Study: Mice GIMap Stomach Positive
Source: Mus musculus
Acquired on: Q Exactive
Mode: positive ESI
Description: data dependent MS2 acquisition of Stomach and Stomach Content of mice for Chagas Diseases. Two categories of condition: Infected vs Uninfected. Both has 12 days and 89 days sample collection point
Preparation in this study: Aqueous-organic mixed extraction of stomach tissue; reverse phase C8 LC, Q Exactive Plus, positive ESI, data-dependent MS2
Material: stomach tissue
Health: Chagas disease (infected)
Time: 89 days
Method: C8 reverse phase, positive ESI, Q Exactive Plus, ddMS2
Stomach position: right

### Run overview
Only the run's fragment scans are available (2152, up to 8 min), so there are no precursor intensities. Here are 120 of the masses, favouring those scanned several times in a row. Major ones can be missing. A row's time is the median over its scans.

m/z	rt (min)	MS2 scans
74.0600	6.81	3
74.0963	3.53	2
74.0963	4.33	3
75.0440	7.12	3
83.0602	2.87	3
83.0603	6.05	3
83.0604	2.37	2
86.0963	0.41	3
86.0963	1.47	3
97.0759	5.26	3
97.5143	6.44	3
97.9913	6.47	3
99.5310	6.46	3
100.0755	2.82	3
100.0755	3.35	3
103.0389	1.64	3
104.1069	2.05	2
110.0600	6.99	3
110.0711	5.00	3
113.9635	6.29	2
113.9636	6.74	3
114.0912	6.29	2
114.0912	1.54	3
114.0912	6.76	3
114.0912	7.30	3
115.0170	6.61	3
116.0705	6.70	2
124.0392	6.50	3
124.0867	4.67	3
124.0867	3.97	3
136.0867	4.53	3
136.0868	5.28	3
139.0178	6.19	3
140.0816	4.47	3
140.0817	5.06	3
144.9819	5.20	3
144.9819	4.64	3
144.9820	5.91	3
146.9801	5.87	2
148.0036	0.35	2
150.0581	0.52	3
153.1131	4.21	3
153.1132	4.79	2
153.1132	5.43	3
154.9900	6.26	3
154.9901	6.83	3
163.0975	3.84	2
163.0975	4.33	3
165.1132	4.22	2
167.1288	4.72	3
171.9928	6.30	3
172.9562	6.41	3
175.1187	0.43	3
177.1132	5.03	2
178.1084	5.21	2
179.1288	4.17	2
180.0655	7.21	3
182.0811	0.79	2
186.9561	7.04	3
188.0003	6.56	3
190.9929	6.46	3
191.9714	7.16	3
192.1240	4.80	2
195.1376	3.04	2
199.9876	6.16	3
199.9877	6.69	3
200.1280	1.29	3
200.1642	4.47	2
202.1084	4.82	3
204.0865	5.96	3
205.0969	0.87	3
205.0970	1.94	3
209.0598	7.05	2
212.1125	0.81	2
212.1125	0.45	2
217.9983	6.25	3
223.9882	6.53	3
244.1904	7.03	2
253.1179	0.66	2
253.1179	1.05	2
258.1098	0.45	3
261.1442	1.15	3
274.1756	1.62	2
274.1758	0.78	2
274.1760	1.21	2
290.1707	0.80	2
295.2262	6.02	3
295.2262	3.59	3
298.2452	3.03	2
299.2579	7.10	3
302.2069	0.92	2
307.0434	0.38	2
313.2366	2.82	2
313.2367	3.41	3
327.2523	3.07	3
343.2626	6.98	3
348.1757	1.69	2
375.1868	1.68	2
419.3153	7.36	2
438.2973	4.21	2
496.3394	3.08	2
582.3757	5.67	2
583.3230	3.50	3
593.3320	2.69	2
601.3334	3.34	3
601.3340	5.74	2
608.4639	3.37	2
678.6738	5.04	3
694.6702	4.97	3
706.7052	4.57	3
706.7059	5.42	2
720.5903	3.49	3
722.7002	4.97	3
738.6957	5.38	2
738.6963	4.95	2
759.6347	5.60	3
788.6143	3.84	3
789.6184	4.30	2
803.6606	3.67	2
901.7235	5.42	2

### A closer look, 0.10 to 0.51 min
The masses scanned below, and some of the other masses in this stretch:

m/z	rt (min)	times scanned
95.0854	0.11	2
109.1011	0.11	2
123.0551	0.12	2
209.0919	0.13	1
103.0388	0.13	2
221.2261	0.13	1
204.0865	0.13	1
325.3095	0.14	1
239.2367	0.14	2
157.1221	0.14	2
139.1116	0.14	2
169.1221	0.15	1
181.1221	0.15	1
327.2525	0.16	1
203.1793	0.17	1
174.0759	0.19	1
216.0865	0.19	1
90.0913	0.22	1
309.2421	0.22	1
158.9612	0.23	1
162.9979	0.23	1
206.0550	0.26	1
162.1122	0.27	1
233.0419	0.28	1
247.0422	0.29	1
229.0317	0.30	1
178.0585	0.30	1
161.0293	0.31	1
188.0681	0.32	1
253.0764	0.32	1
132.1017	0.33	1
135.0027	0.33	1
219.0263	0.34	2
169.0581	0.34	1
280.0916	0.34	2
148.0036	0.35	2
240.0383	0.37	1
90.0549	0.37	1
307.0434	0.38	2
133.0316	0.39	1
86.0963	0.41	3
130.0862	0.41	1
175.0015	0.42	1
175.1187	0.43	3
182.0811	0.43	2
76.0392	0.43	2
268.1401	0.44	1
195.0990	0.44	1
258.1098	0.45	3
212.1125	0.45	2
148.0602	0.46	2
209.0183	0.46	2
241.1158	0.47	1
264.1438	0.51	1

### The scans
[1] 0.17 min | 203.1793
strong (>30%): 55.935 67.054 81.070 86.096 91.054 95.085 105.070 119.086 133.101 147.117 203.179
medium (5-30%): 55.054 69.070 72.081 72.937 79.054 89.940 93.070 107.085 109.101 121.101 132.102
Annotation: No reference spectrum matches. No formula scored well. Losses from the precursor: C4H8 to 147.117. Low-mass fragments fit 147.117 C11H15+, 133.101 C10H13+, 121.101 C9H13+, 119.086 C9H11+, 109.101 C8H13+, 107.085 C8H11+, 105.070 C8H9+, 95.085 C7H11+, 93.070 C7H9+, 91.054 C7H7+, 81.070 C6H9+, 79.054 C6H7+, 69.070 C5H9+, 67.054 C5H7+, 55.054 C4H7+. Commonly read as 91.054 (benzyl or tropylium), though other structures fit.

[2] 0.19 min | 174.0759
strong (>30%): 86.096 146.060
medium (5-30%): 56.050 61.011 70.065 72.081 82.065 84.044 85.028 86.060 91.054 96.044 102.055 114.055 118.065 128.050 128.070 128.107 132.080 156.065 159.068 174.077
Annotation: The ion is C7H12NO4+.

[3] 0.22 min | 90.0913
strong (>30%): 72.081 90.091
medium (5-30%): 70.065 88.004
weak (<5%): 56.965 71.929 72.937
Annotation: [M+H]+ of C4H11NO, probably Dimethylethanolamine, CN(C)CCO. (p = 0.74). Likely class: Organonitrogen compounds.
Peak formulas, by exact mass:
  90.091 = precursor
  72.081 = C4H10N+
Ranked candidates for C4H11NO [M+H]+:
  0.74 Dimethylethanolamine, CN(C)CCO
  0.04 1-(dimethylamino)ethanol, CC(O)N(C)C
  0.03 1-(methylamino)propan-2-ol, CNCC(C)O
  0.19 none of these

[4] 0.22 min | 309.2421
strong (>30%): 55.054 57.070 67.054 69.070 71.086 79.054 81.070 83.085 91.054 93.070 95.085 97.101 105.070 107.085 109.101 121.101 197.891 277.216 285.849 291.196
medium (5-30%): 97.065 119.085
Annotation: Tentatively the lipid FA 18:3;O methyl ester (C19H32O3, [M+H]+). (p = 0.61).
Peak formulas, by exact mass:
  277.216 = C18H29O2+
  121.101 = C9H13+
  119.085 = C9H11+
  109.101 = C8H13+
  107.085 = C8H11+
  105.070 = C8H9+
  97.101 = C7H13+
  97.065 = C6H9O+
  95.085 = C7H11+
  93.070 = C7H9+
  91.054 = C7H7+
  83.085 = C6H11+
  81.070 = C6H9+
  79.054 = C6H7+
  71.086 = C5H11+
  69.070 = C5H9+
  67.054 = C5H7+
  57.070 = C4H9+
  55.054 = C4H7+

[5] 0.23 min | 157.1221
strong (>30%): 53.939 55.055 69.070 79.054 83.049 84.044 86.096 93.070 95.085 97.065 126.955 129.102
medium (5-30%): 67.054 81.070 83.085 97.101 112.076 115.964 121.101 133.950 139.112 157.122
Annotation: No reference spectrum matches. No formula scored well. Losses from the precursor: H2O to 139.112, 2 H2O to 121.101, C2H4O2 to 97.101. Low-mass fragments fit 139.112 C9H15O+, 129.102 C6H13N2O+, 112.076 C6H10NO+, 97.101 C7H13+, 97.065 C6H9O+, 95.085 C7H11+, 86.096 C5H12N+, 84.044 C4H6NO+, 83.085 C6H11+, 83.049 C5H7O+, 81.070 C6H9+, 69.070 C5H9+, 67.054 C5H7+, 55.055 C4H7+. Commonly read as 86.096 (leucine or isoleucine immonium), 84.044 (glutamate or glutamine fragment), though other structures fit.

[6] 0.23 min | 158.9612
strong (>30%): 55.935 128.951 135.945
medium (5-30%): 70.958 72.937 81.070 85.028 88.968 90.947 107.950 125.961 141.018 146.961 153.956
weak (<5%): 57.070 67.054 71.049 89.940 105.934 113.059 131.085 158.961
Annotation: Reads as inorganic or metal-containing ion. (p = 0.80)

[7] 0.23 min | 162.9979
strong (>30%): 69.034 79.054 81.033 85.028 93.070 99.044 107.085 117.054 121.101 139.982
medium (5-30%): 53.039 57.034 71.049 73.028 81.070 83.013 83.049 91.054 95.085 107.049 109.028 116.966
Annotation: Reads as inorganic or metal-containing ion. A better scan would help confirm this. (p = 0.78)

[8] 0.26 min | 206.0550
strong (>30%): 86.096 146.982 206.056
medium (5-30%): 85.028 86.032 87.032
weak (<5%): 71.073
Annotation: [M+Na]+ of C5H14NO4P, probably Phosphocholine, C[N+](C)(C)CCOP(=O)([O-])O. (p = 0.90).
Peak formulas, by exact mass:
  206.056 = precursor
  146.982 = C2H5NaO4P+
  86.096 = C5H12N+
Ranked candidates for C5H14NO4P [M+Na]+:
  0.90 Phosphocholine, C[N+](C)(C)CCOP(=O)([O-])O
  0.10 none of these

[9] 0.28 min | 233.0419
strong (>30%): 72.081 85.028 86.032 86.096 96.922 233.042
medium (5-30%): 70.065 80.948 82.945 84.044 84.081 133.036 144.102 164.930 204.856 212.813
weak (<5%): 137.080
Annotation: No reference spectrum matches. No formula scored well. Low-mass fragments fit 85.028 C4H5O2+, 84.081 C5H10N+, 84.044 C4H6NO+, 72.081 C4H10N+, 70.065 C4H8N+. Commonly read as 84.081 (lysine or pipecolate immonium), though other structures fit.

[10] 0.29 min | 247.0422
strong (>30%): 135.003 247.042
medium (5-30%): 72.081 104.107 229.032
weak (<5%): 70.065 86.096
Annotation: Best ion formula, uncertain: C7H12NaO8+.

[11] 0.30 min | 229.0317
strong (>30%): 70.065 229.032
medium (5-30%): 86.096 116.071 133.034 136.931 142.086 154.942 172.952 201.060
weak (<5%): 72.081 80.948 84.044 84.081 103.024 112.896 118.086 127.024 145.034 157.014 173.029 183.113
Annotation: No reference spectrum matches. No formula scored well.

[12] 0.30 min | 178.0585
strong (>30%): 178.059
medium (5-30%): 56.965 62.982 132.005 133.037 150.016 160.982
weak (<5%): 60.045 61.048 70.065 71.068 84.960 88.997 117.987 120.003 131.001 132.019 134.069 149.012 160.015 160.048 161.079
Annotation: The ion is C6H9N3NaO2+. A better scan would help confirm this.

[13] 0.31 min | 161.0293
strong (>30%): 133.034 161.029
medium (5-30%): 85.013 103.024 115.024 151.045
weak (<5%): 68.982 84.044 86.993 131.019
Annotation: Reads as magnesium adduct ion (MgC4H9O5+). (p = 0.59)

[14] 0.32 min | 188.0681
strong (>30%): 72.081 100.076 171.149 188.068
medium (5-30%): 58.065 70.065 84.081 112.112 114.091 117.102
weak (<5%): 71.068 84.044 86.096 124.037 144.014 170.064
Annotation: Best ion formula, uncertain: C9H11NNaO2+. This ion alone may not settle the call.

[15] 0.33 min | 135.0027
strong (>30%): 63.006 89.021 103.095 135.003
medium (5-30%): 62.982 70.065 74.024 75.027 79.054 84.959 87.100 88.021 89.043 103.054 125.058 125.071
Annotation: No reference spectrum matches. No formula scored well.

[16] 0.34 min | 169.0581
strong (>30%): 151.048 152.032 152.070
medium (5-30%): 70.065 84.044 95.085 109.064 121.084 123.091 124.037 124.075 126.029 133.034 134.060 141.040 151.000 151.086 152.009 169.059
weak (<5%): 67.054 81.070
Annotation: Ion C5H10N2NaO3+, likely [M+Na]+ of C5H10N2O3; structure open. A better scan would help confirm this. (p = 0.92).
Peak formulas, by exact mass:
  169.059 = precursor
  152.032 = C5H7NNaO3+
  151.048 = C5H8N2NaO2+
  124.037 = C4H7NNaO2+
  84.044 = C4H6NO+
  70.065 = C4H8N+
  67.054 = C5H7+
Ranked candidates for C5H10N2O3 [M+Na]+:
  0.48 Glutamine, NC(=O)CCC(N)C(=O)O
  0.04 Isoglutamine, NC(=O)C(N)CCC(=O)O
  0.48 none of these

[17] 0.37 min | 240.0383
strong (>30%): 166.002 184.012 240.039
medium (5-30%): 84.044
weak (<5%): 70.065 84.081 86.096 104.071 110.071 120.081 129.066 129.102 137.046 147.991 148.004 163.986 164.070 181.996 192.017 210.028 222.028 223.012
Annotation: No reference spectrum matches. No formula scored well. Low-mass fragments fit 129.066 C5H9N2O2+, 84.044 C4H6NO+. Commonly read as 84.044 (glutamate or glutamine fragment), though other structures fit.

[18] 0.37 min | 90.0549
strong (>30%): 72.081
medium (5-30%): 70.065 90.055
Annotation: The ion is C3H8NO2+. Some main peaks are unassigned, so the spectrum may be mixed.

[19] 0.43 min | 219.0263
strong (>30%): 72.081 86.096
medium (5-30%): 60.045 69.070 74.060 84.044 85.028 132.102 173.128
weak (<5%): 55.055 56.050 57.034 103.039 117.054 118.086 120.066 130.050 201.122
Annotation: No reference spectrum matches. No formula scored well. Low-mass fragments fit 85.028 C4H5O2+, 84.044 C4H6NO+, 74.060 C3H8NO+, 60.045 C2H6NO+.

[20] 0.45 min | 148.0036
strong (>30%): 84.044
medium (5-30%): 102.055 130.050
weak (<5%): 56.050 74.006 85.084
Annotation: The ion is C2H7NNaO3S+. This ion alone may not settle the call. Some main peaks are unassigned, so the spectrum may be mixed.

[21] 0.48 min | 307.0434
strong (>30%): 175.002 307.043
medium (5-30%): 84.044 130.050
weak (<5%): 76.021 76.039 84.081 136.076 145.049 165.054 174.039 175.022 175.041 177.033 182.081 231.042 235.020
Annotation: Tentatively Inosine, O=c1nc[nH]c2c1ncn2C1OC(CO)C(O)C1O (C10H12N4O5, [M+K]+). This ion alone may not settle the call. (p = 0.53).
Peak formulas, by exact mass:
  307.043 = precursor
  182.081 = C9H12NO3+
  175.002 = C5H4KN4O+
  174.039 = C6H8NO5+
  145.049 = C6H9O4+
  136.076 = C8H10NO+
  130.050 = C5H8NO3+
  84.081 = C5H10N+
  84.044 = C4H6NO+
  76.039 = C2H6NO2+

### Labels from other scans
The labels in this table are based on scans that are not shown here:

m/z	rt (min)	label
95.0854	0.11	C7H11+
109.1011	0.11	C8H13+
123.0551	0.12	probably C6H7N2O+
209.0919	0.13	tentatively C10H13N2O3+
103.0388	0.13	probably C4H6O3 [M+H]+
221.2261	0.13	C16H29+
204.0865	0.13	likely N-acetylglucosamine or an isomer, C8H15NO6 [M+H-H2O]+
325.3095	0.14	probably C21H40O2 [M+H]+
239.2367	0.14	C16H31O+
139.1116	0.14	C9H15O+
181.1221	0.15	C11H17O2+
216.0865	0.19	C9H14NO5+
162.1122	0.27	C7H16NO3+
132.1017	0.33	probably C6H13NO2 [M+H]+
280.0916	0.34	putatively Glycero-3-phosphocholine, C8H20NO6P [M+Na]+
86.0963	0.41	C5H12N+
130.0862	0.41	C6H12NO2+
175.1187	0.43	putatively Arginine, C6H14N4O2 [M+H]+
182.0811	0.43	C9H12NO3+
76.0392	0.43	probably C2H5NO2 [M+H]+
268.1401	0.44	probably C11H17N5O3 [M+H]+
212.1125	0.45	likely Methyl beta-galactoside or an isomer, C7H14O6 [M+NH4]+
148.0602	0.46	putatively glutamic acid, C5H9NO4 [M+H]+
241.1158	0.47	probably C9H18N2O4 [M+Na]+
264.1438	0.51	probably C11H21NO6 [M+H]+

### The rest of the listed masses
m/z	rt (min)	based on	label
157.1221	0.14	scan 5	unlabelled
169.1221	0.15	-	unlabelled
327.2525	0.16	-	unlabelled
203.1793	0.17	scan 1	unlabelled
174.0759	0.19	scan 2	probably C7H12NO4+
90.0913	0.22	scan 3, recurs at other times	likely Dimethylethanolamine, C4H11NO [M+H]+ (perhaps background, or a peak's tail)
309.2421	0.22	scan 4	tentatively FA 18:3;O methyl ester, C19H32O3 [M+H]+
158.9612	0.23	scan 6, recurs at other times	probably an inorganic or metal-containing ion (perhaps background, or a peak's tail)
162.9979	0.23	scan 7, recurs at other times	probably an inorganic or metal-containing ion (perhaps background, or a peak's tail)
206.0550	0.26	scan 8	likely Phosphocholine, C5H14NO4P [M+Na]+
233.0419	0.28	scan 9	unlabelled
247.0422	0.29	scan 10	tentatively C7H12NaO8+
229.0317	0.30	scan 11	unlabelled
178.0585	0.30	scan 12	probably C6H9N3NaO2+
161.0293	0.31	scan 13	probably a magnesium adduct ion
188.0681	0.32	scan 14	tentatively C9H11NNaO2+
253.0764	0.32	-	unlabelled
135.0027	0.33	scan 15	unlabelled
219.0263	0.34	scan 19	unlabelled
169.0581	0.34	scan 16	probably C5H10N2O3 [M+Na]+
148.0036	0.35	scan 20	probably C2H7NNaO3S+ (the spectrum may be mixed)
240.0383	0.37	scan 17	unlabelled
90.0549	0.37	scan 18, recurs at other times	probably C3H8NO2+ (the spectrum may be mixed) (perhaps background, or a peak's tail)
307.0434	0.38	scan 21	tentatively Inosine, C10H12N4O5 [M+K]+
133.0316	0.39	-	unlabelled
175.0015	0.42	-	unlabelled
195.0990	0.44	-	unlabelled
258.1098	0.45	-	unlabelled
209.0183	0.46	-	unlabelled